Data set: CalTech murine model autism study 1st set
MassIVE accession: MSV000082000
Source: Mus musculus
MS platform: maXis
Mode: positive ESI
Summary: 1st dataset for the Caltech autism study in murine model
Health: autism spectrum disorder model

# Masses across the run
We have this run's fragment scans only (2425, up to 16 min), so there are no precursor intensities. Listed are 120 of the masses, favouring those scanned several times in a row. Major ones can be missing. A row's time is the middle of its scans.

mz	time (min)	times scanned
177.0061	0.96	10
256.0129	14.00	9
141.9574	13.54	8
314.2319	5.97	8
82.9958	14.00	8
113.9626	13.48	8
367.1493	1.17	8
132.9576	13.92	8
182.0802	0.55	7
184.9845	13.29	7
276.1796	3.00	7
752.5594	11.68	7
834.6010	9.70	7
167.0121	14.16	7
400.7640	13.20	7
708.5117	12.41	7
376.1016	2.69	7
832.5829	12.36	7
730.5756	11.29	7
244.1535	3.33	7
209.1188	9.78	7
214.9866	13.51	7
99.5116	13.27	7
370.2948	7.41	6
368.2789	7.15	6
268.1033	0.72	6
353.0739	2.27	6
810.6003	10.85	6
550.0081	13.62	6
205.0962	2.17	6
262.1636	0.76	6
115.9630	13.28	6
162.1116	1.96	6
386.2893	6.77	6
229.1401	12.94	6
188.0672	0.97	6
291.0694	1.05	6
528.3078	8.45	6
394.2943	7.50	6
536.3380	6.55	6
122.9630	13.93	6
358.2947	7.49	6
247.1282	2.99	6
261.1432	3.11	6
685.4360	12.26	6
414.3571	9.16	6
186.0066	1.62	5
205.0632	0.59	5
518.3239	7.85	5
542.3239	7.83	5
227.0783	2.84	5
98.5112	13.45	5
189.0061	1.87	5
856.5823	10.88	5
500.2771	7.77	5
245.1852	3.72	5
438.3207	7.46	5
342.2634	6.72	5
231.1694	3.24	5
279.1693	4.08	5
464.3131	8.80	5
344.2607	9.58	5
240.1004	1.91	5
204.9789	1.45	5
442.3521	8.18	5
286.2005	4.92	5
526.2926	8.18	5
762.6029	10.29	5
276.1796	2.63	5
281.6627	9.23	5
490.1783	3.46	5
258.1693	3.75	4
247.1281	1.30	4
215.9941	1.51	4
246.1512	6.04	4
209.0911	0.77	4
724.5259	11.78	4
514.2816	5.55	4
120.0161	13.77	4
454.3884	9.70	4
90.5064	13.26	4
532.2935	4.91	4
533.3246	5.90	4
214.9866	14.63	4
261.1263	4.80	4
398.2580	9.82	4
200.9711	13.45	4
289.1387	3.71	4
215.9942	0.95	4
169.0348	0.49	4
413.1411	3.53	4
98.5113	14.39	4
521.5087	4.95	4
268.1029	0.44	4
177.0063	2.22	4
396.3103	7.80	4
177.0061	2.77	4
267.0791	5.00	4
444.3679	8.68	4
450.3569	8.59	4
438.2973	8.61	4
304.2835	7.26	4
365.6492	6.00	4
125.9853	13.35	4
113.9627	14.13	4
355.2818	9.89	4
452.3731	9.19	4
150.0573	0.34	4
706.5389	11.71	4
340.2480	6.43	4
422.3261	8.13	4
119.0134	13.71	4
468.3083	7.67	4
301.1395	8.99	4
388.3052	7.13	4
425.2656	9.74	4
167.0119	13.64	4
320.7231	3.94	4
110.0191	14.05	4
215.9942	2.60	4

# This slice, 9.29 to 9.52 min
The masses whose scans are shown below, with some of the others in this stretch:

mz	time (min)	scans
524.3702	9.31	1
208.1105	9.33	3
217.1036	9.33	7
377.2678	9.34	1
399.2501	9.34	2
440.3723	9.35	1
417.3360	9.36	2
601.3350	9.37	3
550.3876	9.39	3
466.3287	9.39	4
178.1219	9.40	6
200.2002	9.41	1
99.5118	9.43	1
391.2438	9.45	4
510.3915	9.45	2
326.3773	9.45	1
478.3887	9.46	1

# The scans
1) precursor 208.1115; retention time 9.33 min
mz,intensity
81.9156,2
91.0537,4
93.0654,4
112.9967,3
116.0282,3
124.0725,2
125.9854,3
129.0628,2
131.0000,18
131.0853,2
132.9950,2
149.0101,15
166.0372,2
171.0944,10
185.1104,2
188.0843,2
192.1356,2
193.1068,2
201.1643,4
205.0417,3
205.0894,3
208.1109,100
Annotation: No confident formula. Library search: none.

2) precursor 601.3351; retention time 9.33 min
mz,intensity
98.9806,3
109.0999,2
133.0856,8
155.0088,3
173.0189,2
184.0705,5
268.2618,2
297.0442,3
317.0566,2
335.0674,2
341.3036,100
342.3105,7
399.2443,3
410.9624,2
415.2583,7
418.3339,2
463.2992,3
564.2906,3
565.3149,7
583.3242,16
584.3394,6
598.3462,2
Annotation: Likely the lipid LPI 18:0 (C27H53O12P, [M+H]+).
Peak formulas, by exact mass: m/z 133.0856 C6H13O3+ | m/z 341.3036 C21H41O3+ | m/z 583.3242 C27H52O11P+

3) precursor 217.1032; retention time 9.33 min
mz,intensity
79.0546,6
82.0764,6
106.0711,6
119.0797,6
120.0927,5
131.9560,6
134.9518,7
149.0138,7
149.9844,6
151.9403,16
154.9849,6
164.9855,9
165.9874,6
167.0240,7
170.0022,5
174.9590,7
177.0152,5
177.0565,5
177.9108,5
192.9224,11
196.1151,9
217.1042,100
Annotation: Low-mass fragments fit 79.0546 C6H7+. No confident formula. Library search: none.

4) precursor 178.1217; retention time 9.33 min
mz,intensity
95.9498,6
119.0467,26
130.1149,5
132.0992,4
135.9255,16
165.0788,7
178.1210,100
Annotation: Ion formula C11H16NO+; adduct and structure open. A better scan would help confirm this.

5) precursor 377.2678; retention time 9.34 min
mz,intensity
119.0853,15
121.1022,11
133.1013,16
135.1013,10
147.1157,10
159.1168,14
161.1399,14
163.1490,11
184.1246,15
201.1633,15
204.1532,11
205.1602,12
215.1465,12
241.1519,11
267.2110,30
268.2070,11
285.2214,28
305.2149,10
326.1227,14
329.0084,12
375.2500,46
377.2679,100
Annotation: Tentative composition C23H37O4+.

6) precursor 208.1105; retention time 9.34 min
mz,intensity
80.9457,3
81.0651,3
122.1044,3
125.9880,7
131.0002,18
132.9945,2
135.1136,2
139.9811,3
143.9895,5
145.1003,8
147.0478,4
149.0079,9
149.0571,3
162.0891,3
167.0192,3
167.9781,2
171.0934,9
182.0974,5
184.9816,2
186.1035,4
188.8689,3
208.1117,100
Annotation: Low-mass fragments fit 145.1003 C11H13+. No confident formula. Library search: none.

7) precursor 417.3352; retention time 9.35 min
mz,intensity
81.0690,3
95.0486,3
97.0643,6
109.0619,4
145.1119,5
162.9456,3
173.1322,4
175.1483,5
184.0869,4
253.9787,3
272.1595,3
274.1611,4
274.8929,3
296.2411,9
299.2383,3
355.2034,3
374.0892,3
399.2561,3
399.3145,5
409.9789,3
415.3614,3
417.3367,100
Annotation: Tentative composition C27H45O3+.

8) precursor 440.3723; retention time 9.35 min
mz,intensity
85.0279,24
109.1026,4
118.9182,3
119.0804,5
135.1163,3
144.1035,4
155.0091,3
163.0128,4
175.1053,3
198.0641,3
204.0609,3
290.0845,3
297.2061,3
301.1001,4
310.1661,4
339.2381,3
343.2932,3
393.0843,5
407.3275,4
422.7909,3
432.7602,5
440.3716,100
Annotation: Tentatively the lipid CAR 19:1 (C26H50NO4, [M]+).

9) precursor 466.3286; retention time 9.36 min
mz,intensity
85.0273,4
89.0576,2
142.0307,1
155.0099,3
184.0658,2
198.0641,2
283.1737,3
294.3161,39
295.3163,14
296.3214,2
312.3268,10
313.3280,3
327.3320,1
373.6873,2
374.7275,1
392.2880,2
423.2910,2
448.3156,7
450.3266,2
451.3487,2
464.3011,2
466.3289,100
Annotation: Tentatively the lipid LPE O-18:1 (C23H48NO6P, [M+H]+). A better scan would help confirm this.
Peak formulas, by exact mass: m/z 85.0273 C4H5O2+ | m/z 155.0099 C3H8O5P+ | m/z 294.3161 C20H40N+ | m/z 312.3268 C20H42NO+ | m/z 392.2880 C20H43NO4P+ | m/z 448.3156 C23H47NO5P+ | m/z 466.3289 precursor

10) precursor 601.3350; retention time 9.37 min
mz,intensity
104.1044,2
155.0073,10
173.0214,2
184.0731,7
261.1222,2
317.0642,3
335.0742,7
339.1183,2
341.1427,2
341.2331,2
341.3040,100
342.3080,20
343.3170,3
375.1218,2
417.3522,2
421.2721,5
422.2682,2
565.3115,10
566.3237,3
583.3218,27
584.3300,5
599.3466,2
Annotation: Lipid LPI 18:0 (C27H53O12P, [M+H]+); chains and positions are not fixed.
Peak formulas, by exact mass: m/z 335.0742 C9H20O11P+ | m/z 341.3040 C21H41O3+ | m/z 421.2721 C21H42O6P+ | m/z 565.3115 C27H50O10P+ | m/z 583.3218 C27H52O11P+

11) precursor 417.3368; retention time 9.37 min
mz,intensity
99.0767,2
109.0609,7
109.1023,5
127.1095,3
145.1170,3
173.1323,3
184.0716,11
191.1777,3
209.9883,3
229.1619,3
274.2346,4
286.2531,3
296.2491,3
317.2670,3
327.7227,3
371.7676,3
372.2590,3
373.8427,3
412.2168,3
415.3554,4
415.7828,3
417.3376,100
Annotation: Low-mass fragments fit 173.1323 C13H17+. No confident formula. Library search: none.

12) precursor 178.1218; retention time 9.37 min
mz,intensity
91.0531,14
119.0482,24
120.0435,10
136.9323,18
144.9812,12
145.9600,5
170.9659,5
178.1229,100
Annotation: Likely formula C11H15NO ([M+H]+, ion C11H16NO+).
Peak formulas, by exact mass: m/z 91.0531 C7H7+ | m/z 119.0482 C8H7O+ | m/z 120.0435 C7H6NO+ | m/z 178.1229 precursor

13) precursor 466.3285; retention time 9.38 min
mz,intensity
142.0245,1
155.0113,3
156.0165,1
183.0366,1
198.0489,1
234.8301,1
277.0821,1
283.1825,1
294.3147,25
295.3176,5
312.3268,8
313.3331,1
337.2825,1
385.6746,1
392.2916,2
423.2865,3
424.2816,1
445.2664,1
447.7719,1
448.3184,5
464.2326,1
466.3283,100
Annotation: Likely formula C23H48NO6P ([M+H]+, ion C23H49NO6P+). Class: Glycerophospholipids.
Possible structures for C23H48NO6P [M+H]+ (probability): CCCCCCCCC=CCCCCCCCCNCCOP(=O)(O)OCC(O)CO (in silico), p=0.09 | none of these, p=0.91
Peak formulas, by exact mass: m/z 294.3147 C20H40N+ | m/z 312.3268 C20H42NO+ | m/z 392.2916 C20H43NO4P+ | m/z 423.2865 C21H44O6P+ | m/z 448.3184 C23H47NO5P+ | m/z 466.3283 precursor

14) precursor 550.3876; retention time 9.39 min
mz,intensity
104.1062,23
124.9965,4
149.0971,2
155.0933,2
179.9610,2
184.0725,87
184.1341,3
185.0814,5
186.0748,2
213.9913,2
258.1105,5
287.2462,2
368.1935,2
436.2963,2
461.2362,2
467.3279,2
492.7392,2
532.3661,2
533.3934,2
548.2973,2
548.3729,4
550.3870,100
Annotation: Level 3: LPC 20:1 | C28H56NO7P | [M+H]+.
Peak formulas, by exact mass: m/z 104.1062 C5H14NO+ | m/z 184.0725 C5H15NO4P+ | m/z 185.0814 C9H13O4+ | m/z 550.3870 precursor

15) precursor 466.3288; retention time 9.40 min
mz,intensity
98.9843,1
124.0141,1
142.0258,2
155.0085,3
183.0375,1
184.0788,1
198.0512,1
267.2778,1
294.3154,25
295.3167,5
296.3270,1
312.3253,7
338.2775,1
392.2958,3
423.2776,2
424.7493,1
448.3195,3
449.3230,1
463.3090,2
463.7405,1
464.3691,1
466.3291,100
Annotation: Likely formula C23H48NO6P ([M+H]+, ion C23H49NO6P+). Class: Glycerophospholipids.
Possible structures for C23H48NO6P [M+H]+ (probability): CCCCCCCCC=CCCCCCCCCNCCOP(=O)(O)OCC(O)CO (in silico), p=0.09 | none of these, p=0.91
Peak formulas, by exact mass: m/z 142.0258 C2H9NO4P+ | m/z 155.0085 C3H8O5P+ | m/z 294.3154 C20H40N+ | m/z 312.3253 C20H42NO+ | m/z 448.3195 C23H47NO5P+ | m/z 466.3291 precursor

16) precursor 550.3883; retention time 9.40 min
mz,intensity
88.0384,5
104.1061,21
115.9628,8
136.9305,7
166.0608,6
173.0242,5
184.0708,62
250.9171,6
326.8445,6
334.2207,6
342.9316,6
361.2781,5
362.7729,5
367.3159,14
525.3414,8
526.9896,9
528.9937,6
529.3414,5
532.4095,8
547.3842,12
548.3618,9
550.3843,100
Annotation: LPC 20:1, C28H56NO7P, [M+H]+; lysophosphatidylcholine by its class-specific fragments.
Peak formulas, by exact mass: m/z 88.0384 C3H6NO2+ | m/z 104.1061 C5H14NO+ | m/z 166.0608 C5H13NO3P+ | m/z 184.0708 C5H15NO4P+ | m/z 367.3159 C23H43O3+ | m/z 550.3843 precursor

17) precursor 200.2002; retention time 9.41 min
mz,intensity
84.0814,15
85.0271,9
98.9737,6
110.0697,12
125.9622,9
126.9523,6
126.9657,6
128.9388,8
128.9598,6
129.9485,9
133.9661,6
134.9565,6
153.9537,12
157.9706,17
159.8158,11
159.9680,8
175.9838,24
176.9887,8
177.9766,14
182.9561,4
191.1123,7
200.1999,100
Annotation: Tentative composition C12H26NO+. A better scan would help confirm this.

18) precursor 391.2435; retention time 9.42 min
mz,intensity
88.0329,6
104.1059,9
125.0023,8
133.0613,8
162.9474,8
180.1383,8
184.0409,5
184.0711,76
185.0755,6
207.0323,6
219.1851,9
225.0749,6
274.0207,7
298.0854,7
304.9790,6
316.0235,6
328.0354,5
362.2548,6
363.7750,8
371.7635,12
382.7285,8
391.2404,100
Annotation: Low-mass fragments fit 104.1059 C5H14NO+. No confident formula. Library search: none.

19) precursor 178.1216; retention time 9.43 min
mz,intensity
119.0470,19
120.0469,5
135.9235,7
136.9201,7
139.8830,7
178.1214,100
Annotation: Ion formula C11H16NO+; adduct and structure open. A better scan would help confirm this.

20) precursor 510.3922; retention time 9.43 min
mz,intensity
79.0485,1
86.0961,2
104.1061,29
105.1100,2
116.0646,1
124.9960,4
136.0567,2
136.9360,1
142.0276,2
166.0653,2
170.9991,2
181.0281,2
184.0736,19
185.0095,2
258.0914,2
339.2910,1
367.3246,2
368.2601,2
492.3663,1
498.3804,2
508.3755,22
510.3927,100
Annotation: Likely formula C26H56NO6P ([M+H]+, ion C26H57NO6P+).

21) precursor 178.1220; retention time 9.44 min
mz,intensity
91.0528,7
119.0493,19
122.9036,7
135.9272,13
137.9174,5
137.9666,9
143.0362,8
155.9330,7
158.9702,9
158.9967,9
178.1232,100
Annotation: Tentative composition C11H16NO+.

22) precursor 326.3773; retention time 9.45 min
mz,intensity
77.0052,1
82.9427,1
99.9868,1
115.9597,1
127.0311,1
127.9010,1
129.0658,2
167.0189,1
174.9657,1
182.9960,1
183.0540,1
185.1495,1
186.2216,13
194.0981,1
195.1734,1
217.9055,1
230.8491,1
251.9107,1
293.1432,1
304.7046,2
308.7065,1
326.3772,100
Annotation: [M]+ of C22H48N; a weak lead is Didecyl-dimethylammonium, CCCCCCCCCC[N+](C)(C)CCCCCCCCCC or something close to it. Class: Organonitrogen compounds.
Peak formulas, by exact mass: m/z 186.2216 C12H28N+ | m/z 326.3772 precursor

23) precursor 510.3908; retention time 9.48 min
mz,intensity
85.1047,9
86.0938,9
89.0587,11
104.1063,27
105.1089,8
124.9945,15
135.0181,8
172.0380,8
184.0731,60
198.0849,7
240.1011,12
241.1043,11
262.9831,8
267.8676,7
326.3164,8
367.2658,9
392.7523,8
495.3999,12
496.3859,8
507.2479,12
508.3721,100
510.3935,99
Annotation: Likely formula C26H56NO6P ([M+H]+, ion C26H57NO6P+).

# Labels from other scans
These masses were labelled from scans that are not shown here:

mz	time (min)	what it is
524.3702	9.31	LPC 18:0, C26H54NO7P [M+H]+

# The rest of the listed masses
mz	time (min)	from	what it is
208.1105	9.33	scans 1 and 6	unassigned
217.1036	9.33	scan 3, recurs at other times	unassigned (perhaps background, or a peak's tail)
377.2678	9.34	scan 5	tentatively C23H37O4+
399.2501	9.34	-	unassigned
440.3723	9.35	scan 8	tentatively CAR 19:1, C26H50NO4 [M]+
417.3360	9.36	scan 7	tentatively C27H45O3+
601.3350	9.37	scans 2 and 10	likely LPI 18:0, C27H53O12P [M+H]+
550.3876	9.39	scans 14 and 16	LPC 20:1, C28H56NO7P [M+H]+
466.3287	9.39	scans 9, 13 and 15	tentatively LPE O-18:1, C23H48NO6P [M+H]+
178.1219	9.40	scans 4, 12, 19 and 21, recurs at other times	probably C11H15NO [M+H]+ (perhaps background, or a peak's tail)
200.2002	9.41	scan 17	tentatively C12H26NO+
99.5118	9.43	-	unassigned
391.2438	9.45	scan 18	unassigned
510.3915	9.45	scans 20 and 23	probably C26H56NO6P [M+H]+
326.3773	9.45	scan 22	tentatively Didecyl-dimethylammonium or an isomer, C22H48N [M]+, usually a lab contaminant
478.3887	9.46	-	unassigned